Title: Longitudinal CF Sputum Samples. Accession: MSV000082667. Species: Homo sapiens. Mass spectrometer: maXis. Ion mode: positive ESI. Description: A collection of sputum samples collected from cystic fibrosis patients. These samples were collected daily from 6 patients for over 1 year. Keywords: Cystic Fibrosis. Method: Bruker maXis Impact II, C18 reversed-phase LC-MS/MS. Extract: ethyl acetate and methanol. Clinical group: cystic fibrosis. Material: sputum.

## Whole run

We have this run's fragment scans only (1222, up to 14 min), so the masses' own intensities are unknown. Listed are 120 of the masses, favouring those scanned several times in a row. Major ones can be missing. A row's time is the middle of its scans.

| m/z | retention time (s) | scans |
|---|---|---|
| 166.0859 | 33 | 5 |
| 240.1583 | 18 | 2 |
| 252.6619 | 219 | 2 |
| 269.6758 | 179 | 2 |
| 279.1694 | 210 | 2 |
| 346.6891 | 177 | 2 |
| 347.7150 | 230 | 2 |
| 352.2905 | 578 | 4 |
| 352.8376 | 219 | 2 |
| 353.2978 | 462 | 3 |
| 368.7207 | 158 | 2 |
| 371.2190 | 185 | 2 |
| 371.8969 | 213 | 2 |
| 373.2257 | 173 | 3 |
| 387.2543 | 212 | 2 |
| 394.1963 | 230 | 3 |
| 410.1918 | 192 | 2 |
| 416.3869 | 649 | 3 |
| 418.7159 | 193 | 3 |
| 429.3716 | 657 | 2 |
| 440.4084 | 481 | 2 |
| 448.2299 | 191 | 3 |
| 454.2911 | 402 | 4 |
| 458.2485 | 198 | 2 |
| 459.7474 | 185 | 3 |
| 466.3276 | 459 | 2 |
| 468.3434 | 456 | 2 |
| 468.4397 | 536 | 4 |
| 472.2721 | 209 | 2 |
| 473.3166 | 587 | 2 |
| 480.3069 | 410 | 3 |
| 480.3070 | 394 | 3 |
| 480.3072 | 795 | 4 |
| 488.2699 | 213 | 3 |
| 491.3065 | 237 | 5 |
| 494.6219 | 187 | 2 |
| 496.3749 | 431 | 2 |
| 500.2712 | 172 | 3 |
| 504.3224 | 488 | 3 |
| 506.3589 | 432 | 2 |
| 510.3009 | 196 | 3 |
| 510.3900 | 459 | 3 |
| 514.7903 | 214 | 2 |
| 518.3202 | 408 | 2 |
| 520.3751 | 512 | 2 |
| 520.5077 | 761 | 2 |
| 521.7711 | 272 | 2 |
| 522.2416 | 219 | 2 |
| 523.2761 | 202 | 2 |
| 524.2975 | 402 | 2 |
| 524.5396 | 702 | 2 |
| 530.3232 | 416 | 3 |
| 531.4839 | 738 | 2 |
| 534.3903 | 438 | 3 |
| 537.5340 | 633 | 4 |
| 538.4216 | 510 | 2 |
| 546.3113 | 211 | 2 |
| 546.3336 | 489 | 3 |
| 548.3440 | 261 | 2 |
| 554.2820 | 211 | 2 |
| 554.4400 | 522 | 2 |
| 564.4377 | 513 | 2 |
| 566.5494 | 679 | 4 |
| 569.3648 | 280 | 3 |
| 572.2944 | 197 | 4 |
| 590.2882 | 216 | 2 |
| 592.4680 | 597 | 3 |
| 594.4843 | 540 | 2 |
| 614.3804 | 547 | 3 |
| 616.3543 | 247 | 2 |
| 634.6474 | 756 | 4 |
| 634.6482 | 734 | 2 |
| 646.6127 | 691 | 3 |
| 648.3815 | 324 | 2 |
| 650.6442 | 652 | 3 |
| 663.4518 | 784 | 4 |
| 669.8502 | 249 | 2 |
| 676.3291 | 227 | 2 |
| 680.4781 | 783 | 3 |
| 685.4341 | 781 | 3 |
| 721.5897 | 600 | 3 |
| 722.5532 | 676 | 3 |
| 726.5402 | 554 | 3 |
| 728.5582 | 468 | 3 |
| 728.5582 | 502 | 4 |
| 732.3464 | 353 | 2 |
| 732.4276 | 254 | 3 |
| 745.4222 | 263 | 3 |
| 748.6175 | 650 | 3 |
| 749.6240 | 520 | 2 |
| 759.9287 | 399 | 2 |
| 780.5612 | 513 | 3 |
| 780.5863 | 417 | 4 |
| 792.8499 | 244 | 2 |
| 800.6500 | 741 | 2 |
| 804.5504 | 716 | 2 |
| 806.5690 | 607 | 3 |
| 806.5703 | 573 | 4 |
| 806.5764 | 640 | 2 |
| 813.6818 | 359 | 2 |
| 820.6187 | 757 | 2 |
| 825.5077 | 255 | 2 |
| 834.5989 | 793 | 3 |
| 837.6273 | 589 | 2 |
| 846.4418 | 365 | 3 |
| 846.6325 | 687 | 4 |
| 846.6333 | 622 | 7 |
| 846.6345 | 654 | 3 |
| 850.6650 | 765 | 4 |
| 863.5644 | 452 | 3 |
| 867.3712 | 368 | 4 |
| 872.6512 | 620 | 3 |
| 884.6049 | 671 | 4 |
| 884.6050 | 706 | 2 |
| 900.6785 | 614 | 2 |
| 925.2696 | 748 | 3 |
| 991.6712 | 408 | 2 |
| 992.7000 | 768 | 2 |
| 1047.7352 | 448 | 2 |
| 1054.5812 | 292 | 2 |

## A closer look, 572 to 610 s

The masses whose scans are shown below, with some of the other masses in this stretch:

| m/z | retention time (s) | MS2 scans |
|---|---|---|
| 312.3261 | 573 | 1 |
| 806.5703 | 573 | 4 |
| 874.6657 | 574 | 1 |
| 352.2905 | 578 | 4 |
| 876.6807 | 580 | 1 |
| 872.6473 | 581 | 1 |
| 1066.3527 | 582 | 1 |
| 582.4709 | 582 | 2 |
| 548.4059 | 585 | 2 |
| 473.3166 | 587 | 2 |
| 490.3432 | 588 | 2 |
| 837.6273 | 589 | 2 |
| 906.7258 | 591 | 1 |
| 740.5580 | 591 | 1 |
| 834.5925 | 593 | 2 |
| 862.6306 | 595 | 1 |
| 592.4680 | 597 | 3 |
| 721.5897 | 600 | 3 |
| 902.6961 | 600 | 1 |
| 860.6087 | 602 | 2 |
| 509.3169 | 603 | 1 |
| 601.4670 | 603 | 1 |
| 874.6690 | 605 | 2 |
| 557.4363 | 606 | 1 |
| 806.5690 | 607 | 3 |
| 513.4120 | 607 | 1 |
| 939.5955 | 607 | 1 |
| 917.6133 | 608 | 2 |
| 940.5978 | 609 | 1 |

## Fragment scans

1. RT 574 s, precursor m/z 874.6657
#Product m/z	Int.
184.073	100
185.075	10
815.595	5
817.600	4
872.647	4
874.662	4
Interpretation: Ion C52H93NO7P+, likely [M+H]+ of C52H92NO7P; structure open. A better scan would help confirm this.
Assigned peaks: 815.595 C49H84O7P+ | 874.662 C52H93NO7P+ (precursor)

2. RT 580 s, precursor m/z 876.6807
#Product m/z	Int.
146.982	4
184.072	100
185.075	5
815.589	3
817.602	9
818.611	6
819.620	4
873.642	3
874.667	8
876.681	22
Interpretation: Ion C52H95NO7P+, likely [M+H]+ of C52H94NO7P; structure open.
Assigned peaks: 819.620 C49H88O7P+ | 876.681 C52H95NO7P+ (precursor)

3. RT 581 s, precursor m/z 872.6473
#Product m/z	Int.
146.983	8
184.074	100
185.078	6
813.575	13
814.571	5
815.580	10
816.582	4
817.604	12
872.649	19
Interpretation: Tentative composition C52H91NO7P+. A better scan would help confirm this.

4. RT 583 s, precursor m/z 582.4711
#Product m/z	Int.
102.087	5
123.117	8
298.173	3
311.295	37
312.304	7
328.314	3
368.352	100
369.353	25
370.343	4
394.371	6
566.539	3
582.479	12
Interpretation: Composition C34H64NO6+; not identified further. A better scan would help confirm this.
Assigned peaks: 123.117 C9H15+ | 311.295 C20H39O2+ | 368.352 C23H46NO2+

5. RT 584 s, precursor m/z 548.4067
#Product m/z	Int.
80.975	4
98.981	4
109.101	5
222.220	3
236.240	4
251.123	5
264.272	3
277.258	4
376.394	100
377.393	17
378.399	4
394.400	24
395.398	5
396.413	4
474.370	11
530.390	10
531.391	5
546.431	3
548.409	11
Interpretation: Tentatively the lipid LPE O-24:2 (C29H58NO6P, [M+H]+). A better scan would help confirm this.
Assigned peaks: 109.101 C8H13+ | 376.394 C26H50N+ | 474.370 C26H53NO4P+ | 548.409 C29H59NO6P+ (precursor)

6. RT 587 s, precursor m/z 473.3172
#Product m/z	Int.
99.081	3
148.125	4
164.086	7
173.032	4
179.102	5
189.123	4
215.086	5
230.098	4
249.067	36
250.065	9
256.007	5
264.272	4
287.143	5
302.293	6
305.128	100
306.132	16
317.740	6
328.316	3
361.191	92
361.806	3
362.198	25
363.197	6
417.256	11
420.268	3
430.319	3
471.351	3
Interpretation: Ion C29H46O3P+, likely [M+H]+ of C29H45O3P; structure open. Likely class: Benzene and substituted derivatives.
Assigned peaks: 215.086 C17H11+ | 249.067 C13H14O3P+ | 305.128 C17H22O3P+ | 361.191 C21H30O3P+
Possible structures for C29H45O3P [M+H]+ (probability): CC(C)(C)c1ccc(OP(C)(=O)Oc2ccc(C(C)(C)C)cc2C(C)(C)C)c(C(C)(C)C)c1 (25%) | bis(2,4-ditert-butylphenyl) methyl phosphite, COP(Oc1ccc(C(C)(C)C)cc1C(C)(C)C)Oc1ccc(C(C)(C)C)cc1C(C)(C)C (14%) | Cc1cc(C(C)(C)C)c(OP(O)Oc2ccc(C(C)(C)C)cc2C(C)(C)C)c(C(C)(C)C)c1 (11%) | not listed (50%)

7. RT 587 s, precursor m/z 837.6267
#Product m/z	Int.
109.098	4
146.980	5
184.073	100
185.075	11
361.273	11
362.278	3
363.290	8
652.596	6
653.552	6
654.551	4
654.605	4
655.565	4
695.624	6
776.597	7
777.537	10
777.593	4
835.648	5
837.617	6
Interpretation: Tentatively the lipid PC 36:1;O2 (C44H86NO10P, [M+NH4]+). A better scan would help confirm this.
Assigned peaks: 361.273 C23H37O3+

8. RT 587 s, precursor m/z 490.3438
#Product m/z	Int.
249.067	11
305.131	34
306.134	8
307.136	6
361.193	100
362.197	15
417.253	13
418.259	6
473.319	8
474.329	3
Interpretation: Comes out with scan 6, and the two masses fit one molecule, C29H45O3P, as [M+H]+ there and [M+NH4]+ here. The ion is then C29H49NO3P+.
Assigned peaks: 249.067 C13H14O3P+ | 305.131 C17H22O3P+ | 361.193 C21H30O3P+ | 417.253 C25H38O3P+
Possible structures for C29H45O3P [M+NH4]+ (probability): CC(C)(C)c1ccc(OP(C)(=O)Oc2ccc(C(C)(C)C)cc2C(C)(C)C)c(C(C)(C)C)c1 (24%) | bis(2,4-ditert-butylphenyl) methyl phosphite, COP(Oc1ccc(C(C)(C)C)cc1C(C)(C)C)Oc1ccc(C(C)(C)C)cc1C(C)(C)C (7%) | not listed (69%)

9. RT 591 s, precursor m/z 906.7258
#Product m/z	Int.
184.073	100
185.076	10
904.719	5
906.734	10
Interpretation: Ion C54H101NO7P+, likely [M+H]+ of C54H100NO7P; structure open. Likely class: Glycerophospholipids.

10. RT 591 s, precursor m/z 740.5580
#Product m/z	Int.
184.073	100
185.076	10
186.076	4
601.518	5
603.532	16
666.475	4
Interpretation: Tentative composition C40H80NNaO7P+. A better scan would help confirm this.

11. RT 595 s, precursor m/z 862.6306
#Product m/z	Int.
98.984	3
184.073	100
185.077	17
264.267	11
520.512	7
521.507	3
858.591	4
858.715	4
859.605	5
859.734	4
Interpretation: phosphatidylcholine; PC 42:6; C50H88NO8P; [M+H]+.
Assigned peaks: 264.267 C18H34N+

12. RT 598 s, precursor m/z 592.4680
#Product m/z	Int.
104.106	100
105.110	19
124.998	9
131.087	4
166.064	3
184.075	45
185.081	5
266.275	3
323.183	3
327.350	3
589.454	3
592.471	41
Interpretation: Tentatively the lipid LPC O-24:1 (C32H66NO6P, [M+H]+). A better scan would help confirm this.
Assigned peaks: 104.106 C5H14NO+ | 592.471 C32H67NO6P+ (precursor)

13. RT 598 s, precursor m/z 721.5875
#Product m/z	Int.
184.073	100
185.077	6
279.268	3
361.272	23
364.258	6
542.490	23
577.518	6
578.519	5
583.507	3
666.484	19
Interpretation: Tentatively the lipid PC O-31:1 (C39H78NO7P, [M+NH4]+).
Assigned peaks: 361.272 C23H37O3+ | 542.490 C36H64NO2+

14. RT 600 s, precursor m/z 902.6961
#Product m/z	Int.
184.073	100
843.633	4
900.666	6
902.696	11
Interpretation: Ion C54H97NO7P+, likely [M+H]+ of C54H96NO7P; structure open.

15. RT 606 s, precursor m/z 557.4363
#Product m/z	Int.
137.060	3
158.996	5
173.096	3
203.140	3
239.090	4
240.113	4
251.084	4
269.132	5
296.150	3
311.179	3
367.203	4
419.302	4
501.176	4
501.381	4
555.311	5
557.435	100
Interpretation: Tentative composition C30H62NaO7+. This ion alone may not settle the call.

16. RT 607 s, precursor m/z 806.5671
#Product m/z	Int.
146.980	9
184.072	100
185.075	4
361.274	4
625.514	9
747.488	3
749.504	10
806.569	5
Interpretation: Ion C46H81NO8P+, likely [M+H]+ of C46H80NO8P; structure open.
Assigned peaks: 625.514 C34H74O7P+ | 806.569 C46H81NO8P+ (precursor)

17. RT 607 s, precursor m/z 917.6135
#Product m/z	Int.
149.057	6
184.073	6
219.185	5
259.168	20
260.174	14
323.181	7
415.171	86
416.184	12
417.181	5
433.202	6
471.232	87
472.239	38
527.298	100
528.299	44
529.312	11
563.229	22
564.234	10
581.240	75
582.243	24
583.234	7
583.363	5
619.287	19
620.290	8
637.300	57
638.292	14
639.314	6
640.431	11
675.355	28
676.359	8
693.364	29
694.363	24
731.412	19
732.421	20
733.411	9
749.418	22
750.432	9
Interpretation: Tentatively CC(C)(C)c1cc(CCC(=O)OCC(CO)(COC(=O)CCc2cc(C(C)(C)C)c(O)c(C(C)(C)C)c2)COC(=O)CCc2cc(C(C)(C)C)c(O)c(C(C)(C)C)c2)cc(C(C)(C)C)c1O (C56H84O10, [M+H]+). A better scan would help confirm this.
Assigned peaks: 259.168 C17H23O2+ | 471.232 C34H31O2+ | 472.239 C34H32O2+• | 527.298 C31H43O7+ | 529.312 C31H45O7+ | 583.363 C35H51O7+ | 619.287 C36H43O9+ | 637.300 C36H45O10+ | 639.314 C36H47O10+ | 640.431 C39H60O7+• | 693.364 C40H53O10+ | 731.412 C44H59O9+ | 732.421 C44H60O9+•
Possible structures for C56H84O10 [M+H]+ (probability): CC(C)(C)c1cc(CCC(=O)OCC(CO)(COC(=O)CCc2cc(C(C)(C)C)c(O)c(C(C)(C)C)c2)COC(=O)CCc2cc(C(C)(C)C)c(O)c(C(C)(C)C)c2)cc(C(C)(C)C)c1O (60%) | not listed (40%)

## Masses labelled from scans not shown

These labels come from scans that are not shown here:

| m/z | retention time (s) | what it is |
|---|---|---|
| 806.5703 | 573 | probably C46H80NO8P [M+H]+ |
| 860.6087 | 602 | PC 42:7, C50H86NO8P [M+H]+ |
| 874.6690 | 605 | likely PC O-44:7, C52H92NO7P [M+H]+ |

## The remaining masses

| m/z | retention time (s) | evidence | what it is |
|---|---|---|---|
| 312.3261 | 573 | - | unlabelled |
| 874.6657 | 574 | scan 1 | probably C52H92NO7P [M+H]+ |
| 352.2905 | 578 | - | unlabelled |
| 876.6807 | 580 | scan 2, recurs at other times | probably C52H94NO7P [M+H]+ (perhaps background, or a peak's tail) |
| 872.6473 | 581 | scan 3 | tentatively C52H91NO7P+ |
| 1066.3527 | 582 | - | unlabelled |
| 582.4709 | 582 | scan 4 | probably C34H64NO6+ |
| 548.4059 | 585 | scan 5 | tentatively LPE O-24:2, C29H58NO6P [M+H]+ |
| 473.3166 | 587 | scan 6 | probably C29H45O3P [M+H]+ |
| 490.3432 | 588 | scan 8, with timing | probably [M+NH4]+ of the molecule that gives 473.3166 (C29H45O3P) |
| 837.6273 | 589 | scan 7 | tentatively PC 36:1;O2, C44H86NO10P [M+NH4]+ |
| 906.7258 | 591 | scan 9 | probably C54H100NO7P [M+H]+ |
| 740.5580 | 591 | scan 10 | tentatively C40H80NNaO7P+ |
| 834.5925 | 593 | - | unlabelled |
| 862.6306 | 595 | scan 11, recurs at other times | PC 42:6, C50H88NO8P [M+H]+ (perhaps background, or a peak's tail) |
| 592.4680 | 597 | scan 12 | tentatively LPC O-24:1, C32H66NO6P [M+H]+ |
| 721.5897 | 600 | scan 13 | tentatively PC O-31:1, C39H78NO7P [M+NH4]+ |
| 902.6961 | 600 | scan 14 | probably C54H96NO7P [M+H]+ |
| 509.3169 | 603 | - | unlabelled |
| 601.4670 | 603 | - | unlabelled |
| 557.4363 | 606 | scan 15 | tentatively C30H62NaO7+ |
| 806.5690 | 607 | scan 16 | probably C46H80NO8P [M+H]+ |
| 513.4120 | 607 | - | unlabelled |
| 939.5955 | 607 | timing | probably [M+Na]+ of the molecule that gives 917.6133 (C56H84O10), usually a lab contaminant |
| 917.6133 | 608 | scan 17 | tentatively CC(C)(C)c1cc(CCC(=O)OCC(CO)(COC(=O)CCc2cc(C(C)(C)C)c(O)c(C(C)(C)C)c2)COC(=O)CCc2cc(C(C)(C)C)c(O)c(C(C)(C)C)c2)cc(C(C)(C)C)c1O, C56H84O10 [M+H]+, usually a lab contaminant |
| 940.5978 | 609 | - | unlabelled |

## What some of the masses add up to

- At 587 s, 2 masses probably come from one molecule, C29H45O3P: 473.3166 [M+H]+ and 490.3432 [M+NH4]+.
- At 608 s, 2 masses probably come from one molecule, tentatively CC(C)(C)c1cc(CCC(=O)OCC(CO)(COC(=O)CCc2cc(C(C)(C)C)c(O)c(C(C)(C)C)c2)COC(=O)CCc2cc(C(C)(C)C)c(O)c(C(C)(C)C)c2)cc(C(C)(C)C)c1O (C56H84O10), usually a lab contaminant: 917.6133 [M+H]+ and 939.5955 [M+Na]+.